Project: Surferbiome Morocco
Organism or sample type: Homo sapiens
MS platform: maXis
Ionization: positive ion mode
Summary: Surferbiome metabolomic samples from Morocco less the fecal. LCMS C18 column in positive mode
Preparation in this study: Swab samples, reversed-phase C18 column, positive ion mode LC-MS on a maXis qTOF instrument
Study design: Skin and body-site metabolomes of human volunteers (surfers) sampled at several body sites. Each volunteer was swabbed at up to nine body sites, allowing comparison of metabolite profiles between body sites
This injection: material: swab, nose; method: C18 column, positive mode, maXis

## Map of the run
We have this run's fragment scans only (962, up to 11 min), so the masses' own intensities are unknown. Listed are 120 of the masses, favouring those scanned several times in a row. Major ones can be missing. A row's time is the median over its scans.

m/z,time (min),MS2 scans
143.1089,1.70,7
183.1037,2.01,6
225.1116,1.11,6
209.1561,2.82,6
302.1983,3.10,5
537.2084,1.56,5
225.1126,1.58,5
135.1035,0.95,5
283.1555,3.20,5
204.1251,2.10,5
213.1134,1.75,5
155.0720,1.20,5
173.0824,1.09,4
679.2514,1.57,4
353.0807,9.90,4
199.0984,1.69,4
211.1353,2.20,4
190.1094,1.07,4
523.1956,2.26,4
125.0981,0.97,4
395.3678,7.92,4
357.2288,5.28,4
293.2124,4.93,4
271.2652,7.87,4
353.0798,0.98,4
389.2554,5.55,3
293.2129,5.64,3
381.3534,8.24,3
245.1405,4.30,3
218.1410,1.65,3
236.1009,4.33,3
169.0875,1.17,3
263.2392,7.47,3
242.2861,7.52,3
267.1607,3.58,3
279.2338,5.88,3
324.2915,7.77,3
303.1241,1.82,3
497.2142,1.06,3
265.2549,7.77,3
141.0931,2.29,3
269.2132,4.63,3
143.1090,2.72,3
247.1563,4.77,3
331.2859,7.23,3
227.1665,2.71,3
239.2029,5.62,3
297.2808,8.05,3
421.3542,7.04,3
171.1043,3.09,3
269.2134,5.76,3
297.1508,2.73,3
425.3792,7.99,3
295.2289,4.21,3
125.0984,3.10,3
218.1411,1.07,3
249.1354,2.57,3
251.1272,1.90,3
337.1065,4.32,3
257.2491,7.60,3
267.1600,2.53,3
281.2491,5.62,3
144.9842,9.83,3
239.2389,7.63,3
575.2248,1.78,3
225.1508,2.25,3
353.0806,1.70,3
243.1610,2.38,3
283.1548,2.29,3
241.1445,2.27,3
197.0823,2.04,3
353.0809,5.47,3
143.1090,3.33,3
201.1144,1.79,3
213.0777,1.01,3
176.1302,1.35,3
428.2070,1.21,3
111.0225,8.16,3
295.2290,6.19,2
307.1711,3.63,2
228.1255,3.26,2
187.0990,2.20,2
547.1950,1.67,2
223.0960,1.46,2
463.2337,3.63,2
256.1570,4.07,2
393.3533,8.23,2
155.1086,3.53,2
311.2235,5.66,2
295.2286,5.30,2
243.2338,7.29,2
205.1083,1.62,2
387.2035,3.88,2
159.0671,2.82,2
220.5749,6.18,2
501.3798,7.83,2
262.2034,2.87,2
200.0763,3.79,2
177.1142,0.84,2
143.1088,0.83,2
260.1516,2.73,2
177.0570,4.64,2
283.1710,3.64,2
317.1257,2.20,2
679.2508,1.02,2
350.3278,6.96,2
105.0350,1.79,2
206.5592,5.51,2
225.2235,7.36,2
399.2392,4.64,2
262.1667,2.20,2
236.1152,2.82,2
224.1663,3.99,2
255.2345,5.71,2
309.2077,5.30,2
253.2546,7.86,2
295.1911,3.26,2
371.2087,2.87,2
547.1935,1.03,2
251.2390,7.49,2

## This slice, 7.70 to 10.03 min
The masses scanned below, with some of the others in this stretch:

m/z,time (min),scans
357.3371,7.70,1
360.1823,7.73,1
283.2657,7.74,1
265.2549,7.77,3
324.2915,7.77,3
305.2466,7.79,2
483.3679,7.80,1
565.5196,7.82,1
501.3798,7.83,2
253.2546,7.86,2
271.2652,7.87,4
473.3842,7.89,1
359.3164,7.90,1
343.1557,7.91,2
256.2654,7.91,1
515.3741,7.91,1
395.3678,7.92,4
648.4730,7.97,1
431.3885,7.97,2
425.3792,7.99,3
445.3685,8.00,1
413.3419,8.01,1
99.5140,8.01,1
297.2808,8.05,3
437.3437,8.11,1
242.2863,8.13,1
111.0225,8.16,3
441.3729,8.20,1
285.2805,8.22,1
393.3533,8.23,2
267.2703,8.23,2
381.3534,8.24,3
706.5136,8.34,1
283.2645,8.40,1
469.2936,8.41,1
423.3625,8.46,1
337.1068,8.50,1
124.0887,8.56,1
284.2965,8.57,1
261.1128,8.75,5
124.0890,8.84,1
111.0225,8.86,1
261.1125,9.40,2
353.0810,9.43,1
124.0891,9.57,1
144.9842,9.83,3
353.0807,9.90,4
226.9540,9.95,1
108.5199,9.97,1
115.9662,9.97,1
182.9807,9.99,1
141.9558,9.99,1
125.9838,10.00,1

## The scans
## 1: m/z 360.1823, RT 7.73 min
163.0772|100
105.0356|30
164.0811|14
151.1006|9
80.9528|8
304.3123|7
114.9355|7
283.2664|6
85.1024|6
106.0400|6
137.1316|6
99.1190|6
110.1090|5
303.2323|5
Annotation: Ion formula probably C20H26NO5+.
Peak assignments: 163.0772 C10H11O2+; 105.0356 C7H5O+; 99.1190 C7H15+; 85.1024 C6H13+

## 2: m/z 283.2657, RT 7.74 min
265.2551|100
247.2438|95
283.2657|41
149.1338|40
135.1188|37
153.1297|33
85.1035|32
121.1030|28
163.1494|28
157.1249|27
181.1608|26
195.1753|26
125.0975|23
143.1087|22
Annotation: Composition C18H35O2+; not identified further.
Peak assignments: 283.2657 precursor; 265.2551 C18H33O+; 247.2438 C18H31+; 195.1753 C13H23O+; 181.1608 C12H21O+; 157.1249 C9H17O2+; 153.1297 C10H17O+; 149.1338 C11H17+; 143.1087 C8H15O2+; 135.1188 C10H15+; 125.0975 C8H13O+; 121.1030 C9H13+; 85.1035 C6H13+

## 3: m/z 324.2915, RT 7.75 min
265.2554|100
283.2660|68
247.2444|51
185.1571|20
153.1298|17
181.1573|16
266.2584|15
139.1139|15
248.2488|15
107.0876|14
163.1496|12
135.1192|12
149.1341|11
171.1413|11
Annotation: Ion formula probably C20H38NO2+.
Peak assignments: 283.2660 C18H35O2+; 265.2554 C18H33O+; 247.2444 C18H31+; 185.1571 C11H21O2+; 171.1413 C10H19O2+; 163.1496 C12H19+; 153.1298 C10H17O+; 149.1341 C11H17+; 139.1139 C9H15O+; 135.1192 C10H15+; 107.0876 C8H11+

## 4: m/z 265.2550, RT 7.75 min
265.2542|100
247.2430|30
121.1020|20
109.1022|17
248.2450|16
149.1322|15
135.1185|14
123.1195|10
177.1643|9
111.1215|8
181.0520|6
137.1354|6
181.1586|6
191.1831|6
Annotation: Composition C18H33O+; not identified further.
Peak assignments: 265.2542 precursor; 247.2430 C18H31+; 191.1831 C14H23+; 181.1586 C12H21O+; 177.1643 C13H21+; 149.1322 C11H17+; 137.1354 C10H17+; 135.1185 C10H15+; 123.1195 C9H15+; 121.1020 C9H13+; 109.1022 C8H13+

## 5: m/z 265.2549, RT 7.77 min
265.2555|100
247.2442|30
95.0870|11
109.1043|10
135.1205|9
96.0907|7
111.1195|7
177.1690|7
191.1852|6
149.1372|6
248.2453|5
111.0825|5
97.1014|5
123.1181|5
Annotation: Composition C18H33O+; not identified further. Class: Fatty Acyls.
Peak assignments: 265.2555 precursor; 247.2442 C18H31+; 123.1181 C9H15+; 111.1195 C8H15+; 111.0825 C7H11O+; 97.1014 C7H13+; 95.0870 C7H11+

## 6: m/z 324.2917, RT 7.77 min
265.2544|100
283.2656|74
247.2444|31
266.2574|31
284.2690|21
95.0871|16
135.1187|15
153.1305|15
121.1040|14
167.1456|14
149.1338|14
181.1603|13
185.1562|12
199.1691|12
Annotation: Ion formula probably C20H38NO2+.
Peak assignments: 283.2656 C18H35O2+; 265.2544 C18H33O+; 247.2444 C18H31+; 199.1691 C12H23O2+; 185.1562 C11H21O2+; 181.1603 C12H21O+; 167.1456 C11H19O+; 149.1338 C11H17+; 135.1187 C10H15+; 121.1040 C9H13+; 95.0871 C7H11+

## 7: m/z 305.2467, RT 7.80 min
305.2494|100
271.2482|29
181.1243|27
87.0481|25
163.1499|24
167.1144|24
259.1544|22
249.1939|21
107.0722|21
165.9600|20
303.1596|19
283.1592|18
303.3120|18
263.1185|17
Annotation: Composition C18H34NaO2+; not identified further. This ion alone may not settle the call. Much of the strong signal is not assigned to this ion.

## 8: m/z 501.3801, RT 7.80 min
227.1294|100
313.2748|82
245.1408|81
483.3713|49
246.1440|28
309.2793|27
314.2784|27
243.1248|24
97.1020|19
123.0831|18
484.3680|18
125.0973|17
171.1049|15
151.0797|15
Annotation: Ion formula probably C28H53O7+.
Peak assignments: 483.3713 C28H51O6+; 313.2748 C19H37O3+; 309.2793 C20H37O2+; 245.1408 C12H21O5+; 243.1248 C12H19O5+; 227.1294 C12H19O4+; 171.1049 C9H15O3+; 125.0973 C8H13O+; 123.0831 C8H11O+; 97.1020 C7H13+

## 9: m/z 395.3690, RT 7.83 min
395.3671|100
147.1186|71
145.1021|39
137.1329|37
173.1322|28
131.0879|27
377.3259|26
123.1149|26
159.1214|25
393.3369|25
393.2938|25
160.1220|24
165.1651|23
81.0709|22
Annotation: Ion formula probably C29H47+. This spectrum alone may not be enough to confirm it. Much of the strong signal is not assigned to this ion.

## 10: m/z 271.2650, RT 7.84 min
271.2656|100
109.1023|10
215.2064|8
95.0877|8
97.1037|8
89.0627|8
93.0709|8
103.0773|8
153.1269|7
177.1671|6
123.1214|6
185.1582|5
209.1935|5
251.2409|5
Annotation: Composition C17H35O2+; not identified further.

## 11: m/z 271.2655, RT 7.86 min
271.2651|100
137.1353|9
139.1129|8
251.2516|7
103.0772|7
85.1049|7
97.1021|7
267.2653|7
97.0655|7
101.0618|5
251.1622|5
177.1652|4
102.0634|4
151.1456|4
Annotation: Ion formula probably C17H35O2+.

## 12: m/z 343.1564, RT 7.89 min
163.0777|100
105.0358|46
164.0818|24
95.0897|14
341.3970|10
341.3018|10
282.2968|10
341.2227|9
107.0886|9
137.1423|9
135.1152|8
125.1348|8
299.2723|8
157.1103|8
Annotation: [M+H]+ of C20H22O5; probably Di(propylene glycol) dibenzoate, CC(COCC(C)OC(=O)c1ccccc1)OC(=O)c1ccccc1 or a near isomer. Class: Benzene and substituted derivatives.
Possible structures for C20H22O5 [M+H]+ (probability): Di(propylene glycol) dibenzoate, CC(COCC(C)OC(=O)c1ccccc1)OC(=O)c1ccccc1, p=43%; 3-(3-benzoyloxypropoxy)propyl benzoate, O=C(OCCCOCCCOC(=O)c1ccccc1)c1ccccc1, p=8%; 2-(2-benzoyloxypropoxy)propyl benzoate, CC(COC(=O)c1ccccc1)OCC(C)OC(=O)c1ccccc1, p=7%; something else, p=42%
Peak assignments: 163.0777 C10H11O2+; 125.1348 C9H17+; 105.0358 C7H5O+

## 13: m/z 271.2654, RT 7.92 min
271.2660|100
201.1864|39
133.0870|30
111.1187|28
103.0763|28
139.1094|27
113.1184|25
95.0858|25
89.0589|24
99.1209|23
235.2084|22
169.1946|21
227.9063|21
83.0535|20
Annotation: Ion formula probably C17H35O2+.

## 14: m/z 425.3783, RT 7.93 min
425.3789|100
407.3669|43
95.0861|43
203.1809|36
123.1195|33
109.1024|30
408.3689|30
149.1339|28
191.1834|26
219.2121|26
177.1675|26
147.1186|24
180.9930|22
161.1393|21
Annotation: Composition C30H49O+; not identified further.
Peak assignments: 425.3789 precursor; 407.3669 C30H47+; 219.2121 C16H27+; 203.1809 C15H23+; 149.1339 C11H17+; 147.1186 C11H15+; 123.1195 C9H15+; 109.1024 C8H13+; 95.0861 C7H11+

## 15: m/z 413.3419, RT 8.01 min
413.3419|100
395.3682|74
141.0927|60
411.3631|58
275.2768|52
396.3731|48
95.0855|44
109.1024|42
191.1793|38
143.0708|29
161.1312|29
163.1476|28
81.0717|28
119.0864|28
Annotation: Ion formula probably C28H45O2+. A better scan would help confirm this.

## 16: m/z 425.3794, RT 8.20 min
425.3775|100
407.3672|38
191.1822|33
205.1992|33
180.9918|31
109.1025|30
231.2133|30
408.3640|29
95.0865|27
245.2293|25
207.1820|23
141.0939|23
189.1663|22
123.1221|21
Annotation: Composition C30H49O+; not identified further. Class: Prenol lipids.
Peak assignments: 425.3775 precursor; 407.3672 C30H47+; 245.2293 C18H29+; 231.2133 C17H27+; 191.1822 C14H23+; 189.1663 C14H21+; 109.1025 C8H13+; 95.0865 C7H11+

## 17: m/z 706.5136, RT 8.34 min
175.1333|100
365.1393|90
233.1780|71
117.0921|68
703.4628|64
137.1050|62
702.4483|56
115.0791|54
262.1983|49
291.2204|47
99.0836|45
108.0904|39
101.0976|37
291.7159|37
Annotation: Not annotated.

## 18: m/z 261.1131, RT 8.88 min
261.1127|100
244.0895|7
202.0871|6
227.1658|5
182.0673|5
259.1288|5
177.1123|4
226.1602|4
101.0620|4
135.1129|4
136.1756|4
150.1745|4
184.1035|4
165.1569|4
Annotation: Small ions: 135.1129 C5H15N2O2+, 101.0620 C5H9O2+.

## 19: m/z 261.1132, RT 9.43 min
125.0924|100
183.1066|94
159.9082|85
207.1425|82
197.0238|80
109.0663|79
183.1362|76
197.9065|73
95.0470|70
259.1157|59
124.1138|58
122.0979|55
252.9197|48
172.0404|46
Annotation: Small ions: 124.1138 C8H14N+, 122.0979 C8H12N+.

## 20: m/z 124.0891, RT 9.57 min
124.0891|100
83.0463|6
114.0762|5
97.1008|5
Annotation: Ion formula probably C6H10N3+. A better scan would help confirm this.

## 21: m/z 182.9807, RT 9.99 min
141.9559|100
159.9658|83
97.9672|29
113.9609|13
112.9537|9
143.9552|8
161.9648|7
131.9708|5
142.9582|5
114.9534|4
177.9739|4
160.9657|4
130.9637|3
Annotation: Likely inorganic or metal-containing ion.

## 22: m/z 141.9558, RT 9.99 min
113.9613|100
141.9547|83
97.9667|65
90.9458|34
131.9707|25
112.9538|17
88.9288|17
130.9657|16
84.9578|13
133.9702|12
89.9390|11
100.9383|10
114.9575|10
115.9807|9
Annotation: Likely inorganic or metal-containing ion.

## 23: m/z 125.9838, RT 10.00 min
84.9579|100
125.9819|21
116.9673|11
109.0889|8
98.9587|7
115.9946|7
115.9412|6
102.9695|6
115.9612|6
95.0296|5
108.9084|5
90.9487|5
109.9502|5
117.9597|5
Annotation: Likely inorganic or metal-containing ion.

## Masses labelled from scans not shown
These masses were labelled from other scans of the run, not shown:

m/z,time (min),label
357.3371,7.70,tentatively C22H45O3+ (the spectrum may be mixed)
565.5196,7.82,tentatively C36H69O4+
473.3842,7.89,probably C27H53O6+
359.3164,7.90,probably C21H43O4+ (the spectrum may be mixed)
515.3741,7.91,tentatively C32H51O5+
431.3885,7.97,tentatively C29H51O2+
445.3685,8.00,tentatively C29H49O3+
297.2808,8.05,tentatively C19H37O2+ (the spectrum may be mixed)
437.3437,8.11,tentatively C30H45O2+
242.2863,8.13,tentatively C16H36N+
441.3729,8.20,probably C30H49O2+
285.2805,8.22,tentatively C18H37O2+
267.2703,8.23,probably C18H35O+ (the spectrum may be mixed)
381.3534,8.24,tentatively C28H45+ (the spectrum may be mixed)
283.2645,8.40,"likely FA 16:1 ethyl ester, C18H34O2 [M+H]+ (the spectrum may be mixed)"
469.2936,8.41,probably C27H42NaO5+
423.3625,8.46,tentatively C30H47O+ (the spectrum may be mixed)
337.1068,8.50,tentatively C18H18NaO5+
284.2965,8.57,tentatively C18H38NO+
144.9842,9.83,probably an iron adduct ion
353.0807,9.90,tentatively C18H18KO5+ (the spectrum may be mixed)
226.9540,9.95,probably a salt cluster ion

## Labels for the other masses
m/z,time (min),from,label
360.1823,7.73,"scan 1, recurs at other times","tentatively C20H26NO5+ (perhaps background, or a peak's tail)"
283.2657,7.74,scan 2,C18H35O2+
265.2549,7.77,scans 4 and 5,C18H33O+
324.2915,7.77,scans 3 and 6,tentatively C20H38NO2+
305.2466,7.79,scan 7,probably C18H34NaO2+ (the spectrum may be mixed)
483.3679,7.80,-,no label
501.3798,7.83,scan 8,tentatively C28H53O7+
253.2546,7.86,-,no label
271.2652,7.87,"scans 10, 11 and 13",probably C17H35O2+
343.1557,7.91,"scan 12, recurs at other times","likely Di(propylene glycol) dibenzoate or an isomer, C20H22O5 [M+H]+, usually a lab contaminant (perhaps background, or a peak's tail)"
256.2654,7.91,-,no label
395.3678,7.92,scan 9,tentatively C29H47+ (the spectrum may be mixed)
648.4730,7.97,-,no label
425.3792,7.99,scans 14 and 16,C30H49O+
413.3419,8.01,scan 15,tentatively C28H45O2+
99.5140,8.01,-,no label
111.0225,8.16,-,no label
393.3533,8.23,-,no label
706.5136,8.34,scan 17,no label
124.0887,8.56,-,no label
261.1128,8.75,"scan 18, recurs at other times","no label (perhaps background, or a peak's tail)"
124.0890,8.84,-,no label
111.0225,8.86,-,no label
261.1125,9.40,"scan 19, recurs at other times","no label (perhaps background, or a peak's tail)"
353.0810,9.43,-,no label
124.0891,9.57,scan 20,tentatively C6H10N3+
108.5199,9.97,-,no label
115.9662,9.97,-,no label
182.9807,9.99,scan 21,probably an inorganic or metal-containing ion
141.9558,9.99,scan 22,probably an inorganic or metal-containing ion
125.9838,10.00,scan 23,probably an inorganic or metal-containing ion